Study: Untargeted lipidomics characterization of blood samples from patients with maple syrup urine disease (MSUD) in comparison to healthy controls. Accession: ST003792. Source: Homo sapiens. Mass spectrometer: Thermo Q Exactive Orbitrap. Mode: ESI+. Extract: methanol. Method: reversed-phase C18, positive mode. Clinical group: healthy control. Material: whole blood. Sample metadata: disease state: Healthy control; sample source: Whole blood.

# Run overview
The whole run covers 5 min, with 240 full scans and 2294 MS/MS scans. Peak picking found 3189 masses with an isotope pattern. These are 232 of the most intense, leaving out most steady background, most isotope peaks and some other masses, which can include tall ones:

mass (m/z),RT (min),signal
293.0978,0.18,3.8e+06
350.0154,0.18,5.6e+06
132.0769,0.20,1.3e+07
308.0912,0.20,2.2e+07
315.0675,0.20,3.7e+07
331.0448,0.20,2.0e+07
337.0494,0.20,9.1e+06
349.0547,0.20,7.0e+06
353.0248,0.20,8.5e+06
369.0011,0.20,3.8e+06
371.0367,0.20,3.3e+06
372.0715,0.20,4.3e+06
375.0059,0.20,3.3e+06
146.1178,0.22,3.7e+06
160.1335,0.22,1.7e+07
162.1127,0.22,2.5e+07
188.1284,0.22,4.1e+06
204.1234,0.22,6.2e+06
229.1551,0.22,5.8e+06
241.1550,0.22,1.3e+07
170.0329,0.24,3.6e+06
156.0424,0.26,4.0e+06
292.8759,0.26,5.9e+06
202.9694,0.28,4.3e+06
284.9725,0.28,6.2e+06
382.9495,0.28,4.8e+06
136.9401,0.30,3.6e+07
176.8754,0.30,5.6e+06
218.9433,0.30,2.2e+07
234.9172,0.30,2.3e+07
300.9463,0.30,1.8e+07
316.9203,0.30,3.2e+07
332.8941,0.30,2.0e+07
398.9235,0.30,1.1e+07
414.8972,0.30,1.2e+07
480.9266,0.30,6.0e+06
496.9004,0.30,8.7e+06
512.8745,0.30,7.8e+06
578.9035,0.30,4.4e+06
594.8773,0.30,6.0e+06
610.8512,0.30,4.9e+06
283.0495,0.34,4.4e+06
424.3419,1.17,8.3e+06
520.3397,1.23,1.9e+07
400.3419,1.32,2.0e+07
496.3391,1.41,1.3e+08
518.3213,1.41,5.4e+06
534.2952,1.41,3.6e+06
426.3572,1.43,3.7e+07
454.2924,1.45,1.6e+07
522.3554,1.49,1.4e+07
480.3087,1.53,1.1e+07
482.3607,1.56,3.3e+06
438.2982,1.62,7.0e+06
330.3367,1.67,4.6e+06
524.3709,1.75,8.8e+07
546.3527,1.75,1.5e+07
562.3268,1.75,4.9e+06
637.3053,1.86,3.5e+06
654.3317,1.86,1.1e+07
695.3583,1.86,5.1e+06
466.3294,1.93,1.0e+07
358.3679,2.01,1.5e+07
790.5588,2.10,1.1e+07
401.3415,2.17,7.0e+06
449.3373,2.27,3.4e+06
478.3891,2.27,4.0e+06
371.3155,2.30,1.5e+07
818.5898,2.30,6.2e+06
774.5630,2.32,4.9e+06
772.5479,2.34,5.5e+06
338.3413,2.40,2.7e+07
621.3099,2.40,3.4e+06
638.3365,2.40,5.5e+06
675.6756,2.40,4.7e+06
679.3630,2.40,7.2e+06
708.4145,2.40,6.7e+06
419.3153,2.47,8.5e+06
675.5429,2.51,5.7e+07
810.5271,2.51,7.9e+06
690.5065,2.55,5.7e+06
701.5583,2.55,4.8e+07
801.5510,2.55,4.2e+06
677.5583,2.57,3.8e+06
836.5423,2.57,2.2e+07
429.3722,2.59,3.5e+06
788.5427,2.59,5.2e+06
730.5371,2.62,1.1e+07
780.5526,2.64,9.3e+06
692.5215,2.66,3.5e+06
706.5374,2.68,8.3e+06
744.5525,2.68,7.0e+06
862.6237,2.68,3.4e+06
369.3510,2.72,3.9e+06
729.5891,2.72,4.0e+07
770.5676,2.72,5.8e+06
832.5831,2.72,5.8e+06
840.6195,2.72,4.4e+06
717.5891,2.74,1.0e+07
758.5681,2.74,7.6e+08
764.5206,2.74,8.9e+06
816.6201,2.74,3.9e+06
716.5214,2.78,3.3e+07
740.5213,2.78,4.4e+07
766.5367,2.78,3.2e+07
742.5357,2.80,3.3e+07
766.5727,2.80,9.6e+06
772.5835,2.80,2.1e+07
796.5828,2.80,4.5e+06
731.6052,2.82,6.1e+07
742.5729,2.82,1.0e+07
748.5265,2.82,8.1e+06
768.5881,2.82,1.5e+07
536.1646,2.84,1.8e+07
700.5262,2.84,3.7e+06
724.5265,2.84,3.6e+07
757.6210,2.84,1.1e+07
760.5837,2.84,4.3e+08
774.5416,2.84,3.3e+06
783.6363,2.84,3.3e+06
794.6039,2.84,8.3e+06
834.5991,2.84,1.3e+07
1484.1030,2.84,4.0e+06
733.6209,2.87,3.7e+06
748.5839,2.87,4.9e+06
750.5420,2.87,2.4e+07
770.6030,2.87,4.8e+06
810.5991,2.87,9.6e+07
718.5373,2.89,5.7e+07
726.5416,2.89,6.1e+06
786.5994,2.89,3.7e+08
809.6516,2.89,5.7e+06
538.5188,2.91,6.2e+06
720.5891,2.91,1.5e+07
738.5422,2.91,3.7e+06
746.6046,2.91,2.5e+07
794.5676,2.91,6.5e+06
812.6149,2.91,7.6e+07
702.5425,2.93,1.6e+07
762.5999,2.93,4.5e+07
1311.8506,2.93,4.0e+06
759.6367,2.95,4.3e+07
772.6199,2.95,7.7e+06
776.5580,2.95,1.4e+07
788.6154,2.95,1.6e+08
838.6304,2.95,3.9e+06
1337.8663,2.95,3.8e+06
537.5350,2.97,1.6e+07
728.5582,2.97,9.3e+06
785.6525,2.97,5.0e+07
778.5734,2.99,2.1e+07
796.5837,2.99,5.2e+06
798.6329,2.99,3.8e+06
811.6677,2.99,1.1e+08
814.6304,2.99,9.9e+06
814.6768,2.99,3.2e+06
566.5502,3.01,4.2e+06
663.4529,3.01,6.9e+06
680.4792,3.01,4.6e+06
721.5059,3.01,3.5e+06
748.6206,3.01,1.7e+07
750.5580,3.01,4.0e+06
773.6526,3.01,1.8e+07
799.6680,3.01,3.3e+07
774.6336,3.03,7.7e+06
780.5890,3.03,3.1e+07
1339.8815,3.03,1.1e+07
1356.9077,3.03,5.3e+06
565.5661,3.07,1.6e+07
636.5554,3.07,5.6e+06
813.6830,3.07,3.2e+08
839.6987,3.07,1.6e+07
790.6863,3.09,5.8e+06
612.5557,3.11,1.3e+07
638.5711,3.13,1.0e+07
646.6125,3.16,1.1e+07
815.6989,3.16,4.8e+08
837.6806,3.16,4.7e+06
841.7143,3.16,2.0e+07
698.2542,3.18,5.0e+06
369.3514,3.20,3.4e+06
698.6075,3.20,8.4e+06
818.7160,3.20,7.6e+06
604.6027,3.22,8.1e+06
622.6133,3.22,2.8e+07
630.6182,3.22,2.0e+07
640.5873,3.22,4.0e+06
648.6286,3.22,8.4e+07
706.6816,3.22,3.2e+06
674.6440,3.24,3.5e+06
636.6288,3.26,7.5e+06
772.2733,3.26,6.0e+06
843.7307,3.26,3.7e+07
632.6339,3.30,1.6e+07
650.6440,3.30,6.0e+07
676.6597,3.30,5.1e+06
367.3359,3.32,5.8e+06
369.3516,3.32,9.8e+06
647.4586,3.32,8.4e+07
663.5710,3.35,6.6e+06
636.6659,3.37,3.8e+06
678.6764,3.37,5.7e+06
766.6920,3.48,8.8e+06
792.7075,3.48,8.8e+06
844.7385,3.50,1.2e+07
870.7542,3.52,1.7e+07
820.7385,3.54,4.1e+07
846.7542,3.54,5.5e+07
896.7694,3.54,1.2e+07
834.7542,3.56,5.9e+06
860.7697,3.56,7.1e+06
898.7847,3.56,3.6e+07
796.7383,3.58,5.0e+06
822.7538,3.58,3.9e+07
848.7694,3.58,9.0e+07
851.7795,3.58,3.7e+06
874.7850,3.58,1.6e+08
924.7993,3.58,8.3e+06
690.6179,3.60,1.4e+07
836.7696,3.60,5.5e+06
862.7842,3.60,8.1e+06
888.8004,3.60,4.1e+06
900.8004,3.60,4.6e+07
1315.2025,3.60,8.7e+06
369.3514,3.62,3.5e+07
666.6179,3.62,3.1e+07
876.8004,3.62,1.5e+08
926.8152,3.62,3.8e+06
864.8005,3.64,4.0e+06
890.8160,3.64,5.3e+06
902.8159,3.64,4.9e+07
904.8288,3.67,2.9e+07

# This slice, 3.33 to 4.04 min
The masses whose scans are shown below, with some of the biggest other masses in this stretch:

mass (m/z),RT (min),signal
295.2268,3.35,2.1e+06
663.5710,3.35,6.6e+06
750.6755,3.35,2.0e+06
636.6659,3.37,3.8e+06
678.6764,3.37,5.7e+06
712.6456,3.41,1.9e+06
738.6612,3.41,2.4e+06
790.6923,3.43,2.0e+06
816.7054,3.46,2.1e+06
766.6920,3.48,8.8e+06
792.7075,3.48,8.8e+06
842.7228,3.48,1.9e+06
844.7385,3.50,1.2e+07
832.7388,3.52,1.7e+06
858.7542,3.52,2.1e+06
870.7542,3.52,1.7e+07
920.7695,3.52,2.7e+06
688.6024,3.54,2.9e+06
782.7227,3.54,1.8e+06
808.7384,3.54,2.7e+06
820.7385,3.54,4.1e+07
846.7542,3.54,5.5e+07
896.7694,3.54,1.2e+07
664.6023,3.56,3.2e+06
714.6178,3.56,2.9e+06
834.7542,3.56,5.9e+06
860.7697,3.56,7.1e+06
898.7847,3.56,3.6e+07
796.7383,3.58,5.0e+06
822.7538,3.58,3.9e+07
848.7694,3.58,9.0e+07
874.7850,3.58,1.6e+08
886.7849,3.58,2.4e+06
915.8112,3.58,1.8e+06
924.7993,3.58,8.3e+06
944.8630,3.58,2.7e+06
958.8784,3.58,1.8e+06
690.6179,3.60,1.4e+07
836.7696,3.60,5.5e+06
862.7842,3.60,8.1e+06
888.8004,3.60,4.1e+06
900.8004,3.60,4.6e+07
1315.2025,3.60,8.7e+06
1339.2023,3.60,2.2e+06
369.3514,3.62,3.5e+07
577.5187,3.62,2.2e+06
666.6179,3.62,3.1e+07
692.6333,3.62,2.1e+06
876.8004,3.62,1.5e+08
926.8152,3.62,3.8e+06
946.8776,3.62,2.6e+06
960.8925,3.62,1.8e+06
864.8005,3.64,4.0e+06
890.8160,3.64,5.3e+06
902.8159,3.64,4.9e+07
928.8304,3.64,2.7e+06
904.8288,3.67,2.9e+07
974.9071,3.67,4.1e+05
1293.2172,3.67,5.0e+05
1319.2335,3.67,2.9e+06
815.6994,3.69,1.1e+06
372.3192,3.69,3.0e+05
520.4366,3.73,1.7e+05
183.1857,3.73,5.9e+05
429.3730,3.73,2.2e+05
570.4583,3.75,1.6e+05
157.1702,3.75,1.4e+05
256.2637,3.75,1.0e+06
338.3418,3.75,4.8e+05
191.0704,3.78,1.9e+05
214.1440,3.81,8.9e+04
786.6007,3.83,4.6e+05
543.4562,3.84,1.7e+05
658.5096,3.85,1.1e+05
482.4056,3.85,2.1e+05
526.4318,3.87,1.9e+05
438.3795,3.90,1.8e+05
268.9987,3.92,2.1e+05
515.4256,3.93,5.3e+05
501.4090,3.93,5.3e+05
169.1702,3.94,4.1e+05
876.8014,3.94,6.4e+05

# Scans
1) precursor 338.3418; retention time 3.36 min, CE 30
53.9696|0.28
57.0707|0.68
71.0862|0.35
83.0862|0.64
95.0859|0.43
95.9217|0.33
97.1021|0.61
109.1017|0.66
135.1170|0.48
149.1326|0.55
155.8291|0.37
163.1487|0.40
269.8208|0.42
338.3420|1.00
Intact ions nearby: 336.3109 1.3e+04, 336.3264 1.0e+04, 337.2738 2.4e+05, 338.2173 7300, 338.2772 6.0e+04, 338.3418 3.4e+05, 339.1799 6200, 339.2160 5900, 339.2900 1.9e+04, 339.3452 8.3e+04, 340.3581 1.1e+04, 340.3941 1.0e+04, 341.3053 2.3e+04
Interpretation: Ion formula C22H44NO+; adduct and structure open. Likely class: Fatty Acyls.
Peak formulas, by exact mass:
  57.0707 C4H9+
  71.0862 C5H11+
  83.0862 C6H11+
  95.0859 C7H11+
  97.1021 C7H13+
  109.1017 C8H13+
  135.1170 C10H15+
  149.1326 C11H17+
  163.1487 C12H19+
  338.3420 C22H44NO+ precursor

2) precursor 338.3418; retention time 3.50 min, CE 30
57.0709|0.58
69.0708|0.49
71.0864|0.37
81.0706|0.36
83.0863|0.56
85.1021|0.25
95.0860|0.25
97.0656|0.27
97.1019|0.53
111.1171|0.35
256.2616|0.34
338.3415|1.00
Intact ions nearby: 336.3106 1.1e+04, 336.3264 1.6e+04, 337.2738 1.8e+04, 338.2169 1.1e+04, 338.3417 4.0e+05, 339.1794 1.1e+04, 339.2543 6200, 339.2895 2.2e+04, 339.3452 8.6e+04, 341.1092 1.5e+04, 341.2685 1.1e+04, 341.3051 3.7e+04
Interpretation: C22H43NO, [M+H]+: FA 22:1 amide or an isomer (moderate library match).
Peak formulas, by exact mass:
  57.0709 C4H9+
  69.0708 C5H9+
  71.0864 C5H11+
  81.0706 C6H9+
  83.0863 C6H11+
  85.1021 C6H13+
  95.0860 C7H11+
  97.0656 C6H9O+
  97.1019 C7H13+
  111.1171 C8H15+
  338.3415 C22H44NO+ precursor

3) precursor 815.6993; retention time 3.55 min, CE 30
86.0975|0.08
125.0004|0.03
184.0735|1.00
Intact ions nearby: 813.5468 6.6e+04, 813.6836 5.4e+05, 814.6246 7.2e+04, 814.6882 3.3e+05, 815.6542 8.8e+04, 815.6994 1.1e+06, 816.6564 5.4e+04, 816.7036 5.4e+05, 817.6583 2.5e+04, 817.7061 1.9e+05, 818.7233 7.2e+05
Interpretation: Fragments are those of a sphingomyelin. Mass fits SM 42:1;O2, C47H95N2O6P, as [M+H]+. Sum composition; the individual chains are not resolved.
Peak formulas, by exact mass:
  86.0975 C5H12N+
  184.0735 C5H15NO4P+

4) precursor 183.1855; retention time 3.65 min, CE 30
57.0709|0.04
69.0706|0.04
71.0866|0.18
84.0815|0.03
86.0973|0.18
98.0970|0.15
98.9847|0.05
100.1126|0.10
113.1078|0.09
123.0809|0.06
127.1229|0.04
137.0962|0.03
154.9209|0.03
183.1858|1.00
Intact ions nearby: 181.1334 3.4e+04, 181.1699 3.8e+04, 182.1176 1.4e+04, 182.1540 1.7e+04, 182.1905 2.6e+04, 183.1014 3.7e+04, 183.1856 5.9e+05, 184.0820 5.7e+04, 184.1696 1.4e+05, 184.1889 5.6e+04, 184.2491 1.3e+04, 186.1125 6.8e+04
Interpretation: Ion formula C11H23N2+; adduct and structure open.
Peak formulas, by exact mass:
  57.0709 C4H9+ loss of C7H14N2
  69.0706 C5H9+ loss of C6H14N2
  71.0866 C5H11+ loss of C6H12N2
  84.0815 C5H10N+ loss of C6H13N
  86.0973 C5H12N+ loss of C6H11N
  98.0970 C6H12N+ loss of C5H11N
  100.1126 C6H14N+ loss of C5H9N
  113.1078 C6H13N2+ loss of C5H10
  127.1229 C7H15N2+ loss of C4H8
  183.1858 C11H23N2+ precursor
Ranked candidates for C11H22N2 [M+H]+:
  N,N'-dipentylmethanediimine, CCCCCN=C=NCCCCC 0.10
  something else 0.90

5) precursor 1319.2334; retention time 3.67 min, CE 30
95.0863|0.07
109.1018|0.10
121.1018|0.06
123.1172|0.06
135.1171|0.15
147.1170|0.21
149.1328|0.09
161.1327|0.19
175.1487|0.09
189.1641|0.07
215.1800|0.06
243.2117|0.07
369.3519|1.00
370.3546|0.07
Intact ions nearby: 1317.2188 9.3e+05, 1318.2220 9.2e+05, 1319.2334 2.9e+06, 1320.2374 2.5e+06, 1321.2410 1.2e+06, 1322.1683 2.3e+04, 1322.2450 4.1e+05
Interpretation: Ion formula C90H160NO4+; adduct and structure open. This ion alone may not settle the call.

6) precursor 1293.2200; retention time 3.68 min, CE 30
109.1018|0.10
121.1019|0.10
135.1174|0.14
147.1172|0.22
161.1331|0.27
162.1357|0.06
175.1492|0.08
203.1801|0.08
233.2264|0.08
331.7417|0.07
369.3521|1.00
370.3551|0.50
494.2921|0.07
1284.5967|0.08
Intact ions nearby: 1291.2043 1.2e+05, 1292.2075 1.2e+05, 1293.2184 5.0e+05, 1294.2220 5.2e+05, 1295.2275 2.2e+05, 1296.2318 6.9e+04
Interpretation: Unknown.

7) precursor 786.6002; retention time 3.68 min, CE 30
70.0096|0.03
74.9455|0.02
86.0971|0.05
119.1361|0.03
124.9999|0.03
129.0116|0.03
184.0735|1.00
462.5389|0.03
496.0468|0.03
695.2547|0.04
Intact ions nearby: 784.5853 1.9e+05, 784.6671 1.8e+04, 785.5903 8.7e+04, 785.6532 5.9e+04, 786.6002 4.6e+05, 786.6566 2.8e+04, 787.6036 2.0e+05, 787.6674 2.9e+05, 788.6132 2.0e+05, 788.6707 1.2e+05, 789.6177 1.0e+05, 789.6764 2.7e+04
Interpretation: [M+H]+ of PC 36:2, C44H84NO8P (rule-based lipid annotation).
Peak formulas, by exact mass:
  86.0971 C5H12N+
  184.0735 C5H15NO4P+

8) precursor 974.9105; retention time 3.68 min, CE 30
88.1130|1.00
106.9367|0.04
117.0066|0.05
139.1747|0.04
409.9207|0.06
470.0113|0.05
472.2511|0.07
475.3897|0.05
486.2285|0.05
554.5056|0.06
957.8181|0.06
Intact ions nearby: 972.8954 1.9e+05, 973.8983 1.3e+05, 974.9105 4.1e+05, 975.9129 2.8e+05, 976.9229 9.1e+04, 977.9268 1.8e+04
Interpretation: Best ion formula, uncertain: C62H120NO6+. Likely class: Glycerolipids.

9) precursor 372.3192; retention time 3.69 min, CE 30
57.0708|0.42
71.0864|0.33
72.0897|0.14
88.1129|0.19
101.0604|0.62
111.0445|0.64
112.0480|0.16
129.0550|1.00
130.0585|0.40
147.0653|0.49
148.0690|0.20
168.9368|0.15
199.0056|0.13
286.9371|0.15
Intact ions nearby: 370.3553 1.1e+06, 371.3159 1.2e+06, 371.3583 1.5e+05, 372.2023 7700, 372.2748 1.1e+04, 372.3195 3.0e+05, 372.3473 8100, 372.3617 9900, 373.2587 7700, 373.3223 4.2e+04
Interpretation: Likely Di(2-ethylhexyl) adipate, CCCCC(CC)COC(=O)CCCCC(=O)OCC(CC)CCCC (C22H42O4, [M+H]+). Likely class: Fatty Acyls. The selected precursor is its M+1 isotope peak.

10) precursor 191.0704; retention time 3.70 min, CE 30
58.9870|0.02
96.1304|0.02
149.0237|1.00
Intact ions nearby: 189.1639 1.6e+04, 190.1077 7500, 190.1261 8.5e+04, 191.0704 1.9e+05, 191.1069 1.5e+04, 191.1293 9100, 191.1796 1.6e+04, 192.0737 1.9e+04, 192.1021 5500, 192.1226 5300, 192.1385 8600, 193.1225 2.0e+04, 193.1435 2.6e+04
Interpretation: Best ion formula, uncertain: C11H11O3+.
Peak formulas, by exact mass:
  149.0237 C8H5O3+ loss of C3H6

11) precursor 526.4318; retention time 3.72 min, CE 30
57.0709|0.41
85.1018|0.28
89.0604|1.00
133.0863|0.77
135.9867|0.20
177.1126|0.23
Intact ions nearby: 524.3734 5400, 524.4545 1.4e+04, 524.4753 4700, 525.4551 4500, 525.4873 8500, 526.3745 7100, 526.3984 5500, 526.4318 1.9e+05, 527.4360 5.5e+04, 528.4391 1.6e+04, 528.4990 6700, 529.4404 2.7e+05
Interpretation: [M+NH4]+ of C27H56O8; a weak lead is CCCCCCCCCCCCCOCCOCCOCCOCCOCCOCCOCCO or something close to it. Likely class: Organooxygen compounds.
Peak formulas, by exact mass:
  57.0709 C4H9+
  85.1018 C6H13+

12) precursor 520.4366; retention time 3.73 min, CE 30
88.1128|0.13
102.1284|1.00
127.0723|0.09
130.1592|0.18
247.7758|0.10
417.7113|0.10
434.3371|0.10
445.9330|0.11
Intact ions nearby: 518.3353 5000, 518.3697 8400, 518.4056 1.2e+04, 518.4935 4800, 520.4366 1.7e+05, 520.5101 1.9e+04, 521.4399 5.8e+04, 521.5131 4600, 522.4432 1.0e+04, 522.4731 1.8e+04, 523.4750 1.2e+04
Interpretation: Tentative formulas, best first: C32H58NO4+ 0.71. Under C32H58NO4+: fragment formulas: 130.1592 C8H20N+, 102.1284 C6H16N+, 88.1128 C5H14N+.

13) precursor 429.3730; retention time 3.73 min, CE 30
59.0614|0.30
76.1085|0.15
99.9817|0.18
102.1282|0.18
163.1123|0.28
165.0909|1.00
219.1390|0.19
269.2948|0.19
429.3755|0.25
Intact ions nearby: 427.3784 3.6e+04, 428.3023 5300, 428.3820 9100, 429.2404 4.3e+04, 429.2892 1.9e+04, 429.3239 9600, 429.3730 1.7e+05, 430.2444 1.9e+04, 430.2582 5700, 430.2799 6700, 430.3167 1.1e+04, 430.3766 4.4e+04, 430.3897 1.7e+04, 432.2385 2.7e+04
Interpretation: Best ion formula, uncertain: C29H49O2+. A better scan would help confirm this.

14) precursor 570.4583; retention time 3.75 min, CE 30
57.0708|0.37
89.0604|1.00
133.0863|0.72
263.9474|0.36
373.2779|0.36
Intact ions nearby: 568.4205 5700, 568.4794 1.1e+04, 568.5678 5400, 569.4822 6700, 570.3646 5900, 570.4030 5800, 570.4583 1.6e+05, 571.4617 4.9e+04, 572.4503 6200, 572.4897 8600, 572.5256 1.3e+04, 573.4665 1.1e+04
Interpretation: Likely formula C29H60O9 ([M+NH4]+, ion C29H64NO9+). A better scan would help confirm this.
Peak formulas, by exact mass:
  57.0708 C4H9+
  89.0604 C4H9O2+
  133.0863 C6H13O3+
Ranked candidates for C29H60O9 [M+NH4]+:
  CCCCCCCCCCCCCOCCOCCOCCOCCOCCOCCOCCOCCO 0.19
  CCCCCCCCCCCCOCC(C)OCCOCCOCCOCCOCCOCCOCCO 0.03
  CC(C)CCCCCCCCCCOCCOCCOCCOCCOCCOCCOCCOCCO 0.03
  something else 0.75

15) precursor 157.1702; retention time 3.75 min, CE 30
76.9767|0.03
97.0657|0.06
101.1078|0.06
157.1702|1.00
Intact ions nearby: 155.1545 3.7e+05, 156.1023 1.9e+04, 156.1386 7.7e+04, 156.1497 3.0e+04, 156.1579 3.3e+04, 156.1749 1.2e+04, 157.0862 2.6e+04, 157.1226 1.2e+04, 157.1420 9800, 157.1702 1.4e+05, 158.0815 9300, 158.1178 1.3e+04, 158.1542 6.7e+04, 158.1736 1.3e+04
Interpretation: Best ion formula, uncertain: C9H21N2+. A better scan would help confirm this.

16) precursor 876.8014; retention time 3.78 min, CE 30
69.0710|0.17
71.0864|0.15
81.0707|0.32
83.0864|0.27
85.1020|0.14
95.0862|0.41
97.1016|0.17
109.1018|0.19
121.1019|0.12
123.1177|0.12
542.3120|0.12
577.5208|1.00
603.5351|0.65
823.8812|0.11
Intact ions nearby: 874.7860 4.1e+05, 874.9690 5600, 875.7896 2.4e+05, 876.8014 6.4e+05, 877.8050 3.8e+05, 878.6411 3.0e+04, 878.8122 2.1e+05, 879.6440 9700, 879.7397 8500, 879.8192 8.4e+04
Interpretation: Lipid: TG 52:2 (C55H102O6, [M+NH4]+).
Peak formulas, by exact mass:
  69.0710 C5H9+
  71.0864 C5H11+
  81.0707 C6H9+
  83.0864 C6H11+
  85.1020 C6H13+
  95.0862 C7H11+
  97.1016 C7H13+
  109.1018 C8H13+
  121.1019 C9H13+
  123.1177 C9H15+
  577.5208 C37H69O4+

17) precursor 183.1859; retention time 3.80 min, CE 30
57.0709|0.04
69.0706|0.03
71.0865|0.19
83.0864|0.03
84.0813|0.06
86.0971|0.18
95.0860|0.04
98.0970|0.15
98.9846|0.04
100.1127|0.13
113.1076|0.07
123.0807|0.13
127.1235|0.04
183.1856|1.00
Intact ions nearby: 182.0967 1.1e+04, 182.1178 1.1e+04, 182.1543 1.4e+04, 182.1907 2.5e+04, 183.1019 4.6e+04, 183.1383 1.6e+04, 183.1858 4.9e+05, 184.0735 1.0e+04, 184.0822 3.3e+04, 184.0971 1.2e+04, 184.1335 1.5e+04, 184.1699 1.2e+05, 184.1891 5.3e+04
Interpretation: Ion formula C11H23N2+; adduct and structure open.
Peak formulas, by exact mass:
  57.0709 C4H9+ loss of C7H14N2
  69.0706 C5H9+ loss of C6H14N2
  71.0865 C5H11+ loss of C6H12N2
  83.0864 C6H11+ loss of C5H12N2
  84.0813 C5H10N+ loss of C6H13N
  86.0971 C5H12N+ loss of C6H11N
  95.0860 C7H11+ loss of C4H12N2
  98.0970 C6H12N+ loss of C5H11N
  100.1127 C6H14N+ loss of C5H9N
  113.1076 C6H13N2+ loss of C5H10
  127.1235 C7H15N2+ loss of C4H8
  183.1856 C11H23N2+ precursor
Ranked candidates for C11H22N2 [M+H]+:
  N,N'-dipentylmethanediimine, CCCCCN=C=NCCCCC 0.10
  something else 0.90

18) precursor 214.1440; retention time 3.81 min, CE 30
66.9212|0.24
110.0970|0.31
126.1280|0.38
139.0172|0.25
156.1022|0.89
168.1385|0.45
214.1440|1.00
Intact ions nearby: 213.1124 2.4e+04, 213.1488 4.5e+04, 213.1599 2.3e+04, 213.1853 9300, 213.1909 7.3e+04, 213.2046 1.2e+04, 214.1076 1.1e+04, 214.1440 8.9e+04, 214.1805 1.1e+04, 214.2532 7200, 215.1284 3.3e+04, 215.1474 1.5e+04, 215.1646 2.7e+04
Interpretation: Likely formula C11H19NO3 ([M+H]+, ion C11H20NO3+). Likely class: Carboxylic acids and derivatives.
Peak formulas, by exact mass:
  110.0970 C7H12N+ loss of C4H8O3
  126.1280 C8H16N+ loss of C3H4O3
  156.1022 C8H14NO2+ loss of C3H6O
  168.1385 C10H18NO+ loss of CH2O2
  214.1440 C11H20NO3+ precursor
Ranked candidates for C11H19NO3 [M+H]+:
  CC(=O)CC(C)NC1(C(=O)O)CCCC1 (in silico) 0.17
  4-ethyl-6,6-dimethyl-3-(2-oxopropyl)morpholin-2-one, CCN1CC(C)(C)OC(=O)C1CC(C)=O 0.03
  4-methyl-2-(4-oxopentan-2-ylideneamino)pentanoic acid, CC(=O)CC(C)=NC(CC(C)C)C(=O)O 0.03
  something else 0.77

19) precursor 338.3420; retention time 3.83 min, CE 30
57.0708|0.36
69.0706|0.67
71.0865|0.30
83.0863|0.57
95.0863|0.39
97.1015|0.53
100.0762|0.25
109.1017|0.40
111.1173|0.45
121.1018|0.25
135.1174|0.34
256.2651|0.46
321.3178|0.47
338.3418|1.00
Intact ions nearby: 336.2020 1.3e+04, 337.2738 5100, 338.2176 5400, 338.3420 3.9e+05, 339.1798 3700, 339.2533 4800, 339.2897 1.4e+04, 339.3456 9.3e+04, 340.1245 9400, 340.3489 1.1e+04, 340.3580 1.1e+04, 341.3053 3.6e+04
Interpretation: Level 3: C22H43NO | [M+H]+ | FA 22:1 amide or isomer.
Peak formulas, by exact mass:
  57.0708 C4H9+
  69.0706 C5H9+
  71.0865 C5H11+
  83.0863 C6H11+
  95.0863 C7H11+
  97.1015 C7H13+
  100.0762 C5H10NO+
  109.1017 C8H13+
  111.1173 C8H15+
  121.1018 C9H13+
  135.1174 C10H15+
  256.2651 C16H34NO+ loss of C6H10
  321.3178 C22H41O+ loss of NH3
  338.3418 C22H44NO+ precursor

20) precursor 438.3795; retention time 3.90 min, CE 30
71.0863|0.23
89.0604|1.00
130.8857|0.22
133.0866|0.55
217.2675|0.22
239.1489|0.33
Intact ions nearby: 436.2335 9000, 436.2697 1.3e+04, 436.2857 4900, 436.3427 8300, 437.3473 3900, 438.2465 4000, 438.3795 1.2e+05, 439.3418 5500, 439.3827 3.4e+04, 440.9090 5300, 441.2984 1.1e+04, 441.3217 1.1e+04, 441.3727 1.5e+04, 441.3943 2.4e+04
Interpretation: Likely formula C23H48O6 ([M+NH4]+, ion C23H52NO6+).
Peak formulas, by exact mass:
  71.0863 C5H11+
Ranked candidates for C23H48O6 [M+NH4]+:
  2-[2-[2-[2-(2-tridecoxyethoxy)ethoxy]ethoxy]ethoxy]ethanol, CCCCCCCCCCCCCOCCOCCOCCOCCOCCO 0.13
  CCCCCCCCCCCC(C)OCCOCCOCCOCCOCCO (in silico) 0.08
  CCCCCCCC(CCCCC)OCCOCCOCCOCCOCCO 0.03
  something else 0.76

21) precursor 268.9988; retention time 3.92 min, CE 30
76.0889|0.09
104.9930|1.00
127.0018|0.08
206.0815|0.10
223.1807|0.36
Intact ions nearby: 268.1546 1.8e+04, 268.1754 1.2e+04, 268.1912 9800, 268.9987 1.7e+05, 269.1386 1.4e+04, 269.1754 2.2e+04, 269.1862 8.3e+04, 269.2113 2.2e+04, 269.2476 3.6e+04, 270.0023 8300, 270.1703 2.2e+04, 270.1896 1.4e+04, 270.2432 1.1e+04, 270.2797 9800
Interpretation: Reads as salt cluster ion (C6H9O6Na4+). A better scan would help confirm this. The spectrum may be mixed.

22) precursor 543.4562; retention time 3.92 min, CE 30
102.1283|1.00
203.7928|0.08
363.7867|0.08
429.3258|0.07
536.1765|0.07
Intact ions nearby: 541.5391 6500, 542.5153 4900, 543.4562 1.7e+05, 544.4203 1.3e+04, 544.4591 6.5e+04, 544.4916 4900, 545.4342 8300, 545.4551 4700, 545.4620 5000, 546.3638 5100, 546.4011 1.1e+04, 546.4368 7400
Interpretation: Best ion formula, uncertain: C27H63N2O8+. This ion alone may not settle the call.
Peak formulas, by exact mass:
  102.1283 C6H16N+

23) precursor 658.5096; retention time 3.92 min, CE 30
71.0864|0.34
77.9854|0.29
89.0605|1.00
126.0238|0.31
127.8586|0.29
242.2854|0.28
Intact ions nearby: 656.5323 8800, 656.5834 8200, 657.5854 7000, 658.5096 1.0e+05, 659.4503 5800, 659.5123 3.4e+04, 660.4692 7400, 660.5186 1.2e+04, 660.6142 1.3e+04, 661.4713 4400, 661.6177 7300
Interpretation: Best ion formula, uncertain: C33H72NO11+.
Peak formulas, by exact mass:
  71.0864 C5H11+
  89.0605 C4H9O2+
  242.2854 C16H36N+

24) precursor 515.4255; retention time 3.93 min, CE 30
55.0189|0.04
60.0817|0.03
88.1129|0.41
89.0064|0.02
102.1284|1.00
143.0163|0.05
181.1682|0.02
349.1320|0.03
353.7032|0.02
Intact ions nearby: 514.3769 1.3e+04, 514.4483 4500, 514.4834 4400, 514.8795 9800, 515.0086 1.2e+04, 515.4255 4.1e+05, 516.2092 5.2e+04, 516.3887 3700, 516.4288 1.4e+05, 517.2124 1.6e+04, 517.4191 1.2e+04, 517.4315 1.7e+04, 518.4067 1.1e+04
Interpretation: Not annotated.

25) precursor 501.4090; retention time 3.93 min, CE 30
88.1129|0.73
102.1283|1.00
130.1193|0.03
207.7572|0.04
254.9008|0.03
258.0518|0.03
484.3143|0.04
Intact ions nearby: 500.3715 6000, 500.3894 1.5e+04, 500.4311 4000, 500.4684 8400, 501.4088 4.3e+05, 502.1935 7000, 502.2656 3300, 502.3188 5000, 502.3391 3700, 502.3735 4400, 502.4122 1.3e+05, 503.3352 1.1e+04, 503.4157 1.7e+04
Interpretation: Tentative formulas, best first: C28H57N2O3S+ 0.21.

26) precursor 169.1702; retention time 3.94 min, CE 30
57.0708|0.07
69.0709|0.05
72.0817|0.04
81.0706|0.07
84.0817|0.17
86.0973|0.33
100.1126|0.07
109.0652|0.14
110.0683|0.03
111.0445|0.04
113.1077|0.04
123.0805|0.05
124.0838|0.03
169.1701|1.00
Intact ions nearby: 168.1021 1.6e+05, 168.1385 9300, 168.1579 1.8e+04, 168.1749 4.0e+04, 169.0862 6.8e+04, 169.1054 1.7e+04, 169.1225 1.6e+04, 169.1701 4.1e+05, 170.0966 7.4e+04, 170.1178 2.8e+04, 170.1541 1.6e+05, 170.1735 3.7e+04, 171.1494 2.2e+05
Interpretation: Likely formula C10H20N2 ([M+H]+, ion C10H21N2+).
Peak formulas, by exact mass:
  57.0708 C4H9+ loss of C6H12N2
  69.0709 C5H9+ loss of C5H12N2
  72.0817 C4H10N+ loss of C6H11N
  81.0706 C6H9+ loss of C4H12N2
  84.0817 C5H10N+ loss of C5H11N
  86.0973 C5H12N+ loss of C5H9N
  100.1126 C6H14N+ loss of C4H7N
  113.1077 C6H13N2+ loss of C4H8
  169.1701 C10H21N2+ precursor

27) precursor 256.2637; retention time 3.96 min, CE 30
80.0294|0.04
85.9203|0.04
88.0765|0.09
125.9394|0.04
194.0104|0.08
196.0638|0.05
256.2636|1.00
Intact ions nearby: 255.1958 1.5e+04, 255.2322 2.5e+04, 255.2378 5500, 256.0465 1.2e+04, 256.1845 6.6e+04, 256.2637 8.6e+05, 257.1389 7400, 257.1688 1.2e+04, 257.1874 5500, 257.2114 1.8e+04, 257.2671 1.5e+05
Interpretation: Likely formula C16H33NO ([M+H]+, ion C16H34NO+).

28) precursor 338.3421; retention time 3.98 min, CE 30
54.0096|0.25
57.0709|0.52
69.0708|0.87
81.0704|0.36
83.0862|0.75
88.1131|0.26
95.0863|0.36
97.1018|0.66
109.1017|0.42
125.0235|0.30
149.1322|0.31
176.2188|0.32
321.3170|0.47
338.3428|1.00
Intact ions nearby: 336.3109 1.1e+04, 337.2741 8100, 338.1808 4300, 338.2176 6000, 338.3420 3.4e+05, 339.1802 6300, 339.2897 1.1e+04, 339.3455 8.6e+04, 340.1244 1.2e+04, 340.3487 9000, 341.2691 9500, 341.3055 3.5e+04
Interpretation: Ion formula C22H44NO+; adduct and structure open. A better scan would help confirm this.
Peak formulas, by exact mass:
  57.0709 C4H9+
  69.0708 C5H9+
  81.0704 C6H9+
  83.0862 C6H11+
  88.1131 C5H14N+
  95.0863 C7H11+
  97.1018 C7H13+
  109.1017 C8H13+
  321.3170 C22H41O+ loss of NH3
  338.3428 C22H44NO+ precursor

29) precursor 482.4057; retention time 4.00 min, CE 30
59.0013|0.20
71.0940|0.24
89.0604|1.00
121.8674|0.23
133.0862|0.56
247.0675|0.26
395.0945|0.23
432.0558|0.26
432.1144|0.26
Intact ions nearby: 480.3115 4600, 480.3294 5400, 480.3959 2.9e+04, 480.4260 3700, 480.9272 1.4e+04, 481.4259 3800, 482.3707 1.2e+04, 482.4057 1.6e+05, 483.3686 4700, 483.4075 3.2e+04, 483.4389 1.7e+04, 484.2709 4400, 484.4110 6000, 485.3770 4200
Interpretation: Ion formula C25H56NO7+; adduct and structure open. A better scan would help confirm this.

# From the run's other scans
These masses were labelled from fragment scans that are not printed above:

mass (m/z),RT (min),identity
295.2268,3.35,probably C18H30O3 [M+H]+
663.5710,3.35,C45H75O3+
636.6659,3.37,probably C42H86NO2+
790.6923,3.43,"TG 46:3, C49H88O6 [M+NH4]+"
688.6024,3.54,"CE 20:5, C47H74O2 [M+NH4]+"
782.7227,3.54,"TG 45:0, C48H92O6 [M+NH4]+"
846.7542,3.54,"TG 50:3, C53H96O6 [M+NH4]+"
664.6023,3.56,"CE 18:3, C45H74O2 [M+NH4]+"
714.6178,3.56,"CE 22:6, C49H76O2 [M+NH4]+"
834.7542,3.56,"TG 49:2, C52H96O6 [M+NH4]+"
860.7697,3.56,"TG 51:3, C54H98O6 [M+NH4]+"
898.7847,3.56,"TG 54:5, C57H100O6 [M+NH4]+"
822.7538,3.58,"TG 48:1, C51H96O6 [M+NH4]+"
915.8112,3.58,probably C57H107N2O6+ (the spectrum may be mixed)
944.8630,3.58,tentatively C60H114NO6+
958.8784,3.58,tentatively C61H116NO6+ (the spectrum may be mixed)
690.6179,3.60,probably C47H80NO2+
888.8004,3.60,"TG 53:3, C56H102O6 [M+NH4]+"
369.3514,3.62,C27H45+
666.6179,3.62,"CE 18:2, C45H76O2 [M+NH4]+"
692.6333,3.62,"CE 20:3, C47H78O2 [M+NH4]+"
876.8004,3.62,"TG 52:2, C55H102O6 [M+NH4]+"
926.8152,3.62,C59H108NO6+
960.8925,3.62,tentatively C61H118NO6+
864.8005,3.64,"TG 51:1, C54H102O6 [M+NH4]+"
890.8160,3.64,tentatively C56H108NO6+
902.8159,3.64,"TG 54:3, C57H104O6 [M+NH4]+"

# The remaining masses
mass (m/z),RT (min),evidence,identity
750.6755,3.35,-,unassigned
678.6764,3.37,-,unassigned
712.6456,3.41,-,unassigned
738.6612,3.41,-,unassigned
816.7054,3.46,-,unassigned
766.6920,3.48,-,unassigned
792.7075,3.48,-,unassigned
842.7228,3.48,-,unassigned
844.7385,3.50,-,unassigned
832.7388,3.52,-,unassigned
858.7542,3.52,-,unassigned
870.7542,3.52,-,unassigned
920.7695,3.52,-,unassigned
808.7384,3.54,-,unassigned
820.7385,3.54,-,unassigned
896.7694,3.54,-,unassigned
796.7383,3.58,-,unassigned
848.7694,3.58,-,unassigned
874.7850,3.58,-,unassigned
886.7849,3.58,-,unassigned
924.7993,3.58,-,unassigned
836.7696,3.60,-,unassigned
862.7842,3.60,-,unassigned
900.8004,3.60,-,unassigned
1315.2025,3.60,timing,probably [2M+NH4]+ of the molecule that gives 666.6179 (CE 18:2)
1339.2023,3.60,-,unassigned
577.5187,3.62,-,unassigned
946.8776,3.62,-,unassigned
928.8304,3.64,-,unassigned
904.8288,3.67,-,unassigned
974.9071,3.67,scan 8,tentatively C62H120NO6+
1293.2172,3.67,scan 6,unassigned
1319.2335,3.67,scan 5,probably C90H160NO4+
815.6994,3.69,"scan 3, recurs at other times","SM 42:1;O2, C47H95N2O6P [M+H]+ (perhaps background, or a peak's tail)"
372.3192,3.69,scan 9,perhaps an isotope peak of C22H43O4+
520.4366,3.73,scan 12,unassigned
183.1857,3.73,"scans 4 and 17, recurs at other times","C11H23N2+ (perhaps background, or a peak's tail)"
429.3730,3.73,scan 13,tentatively C29H49O2+
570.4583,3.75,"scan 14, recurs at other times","probably C29H60O9 [M+NH4]+ (perhaps background, or a peak's tail)"
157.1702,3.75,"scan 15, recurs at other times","tentatively C9H21N2+ (perhaps background, or a peak's tail)"
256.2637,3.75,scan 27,probably C16H33NO [M+H]+
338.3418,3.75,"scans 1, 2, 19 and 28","tentatively FA 22:1 amide or an isomer, C22H43NO [M+H]+, usually a lab contaminant"
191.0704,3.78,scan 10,tentatively C11H11O3+
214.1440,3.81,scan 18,probably C11H19NO3 [M+H]+
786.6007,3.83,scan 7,"PC 36:2, C44H84NO8P [M+H]+"
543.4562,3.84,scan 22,tentatively C27H63N2O8+
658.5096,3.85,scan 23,tentatively C33H72NO11+
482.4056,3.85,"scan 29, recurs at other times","probably C25H56NO7+ (perhaps background, or a peak's tail)"
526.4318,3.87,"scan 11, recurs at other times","tentatively CCCCCCCCCCCCCOCCOCCOCCOCCOCCOCCOCCO or an isomer, C27H56O8 [M+NH4]+, usually a lab contaminant (perhaps background, or a peak's tail)"
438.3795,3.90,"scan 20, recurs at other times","probably C23H48O6 [M+NH4]+ (perhaps background, or a peak's tail)"
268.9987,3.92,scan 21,probably a salt cluster ion
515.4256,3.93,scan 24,unassigned
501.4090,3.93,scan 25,unassigned
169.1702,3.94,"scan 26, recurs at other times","probably C10H20N2 [M+H]+ (perhaps background, or a peak's tail)"
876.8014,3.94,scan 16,"TG 52:2, C55H102O6 [M+NH4]+"

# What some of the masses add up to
- At 3.62 min, 2 masses probably come from one molecule, CE 18:2 (C45H76O2): 666.6179 [M+NH4]+ and 1315.2025 [2M+NH4]+.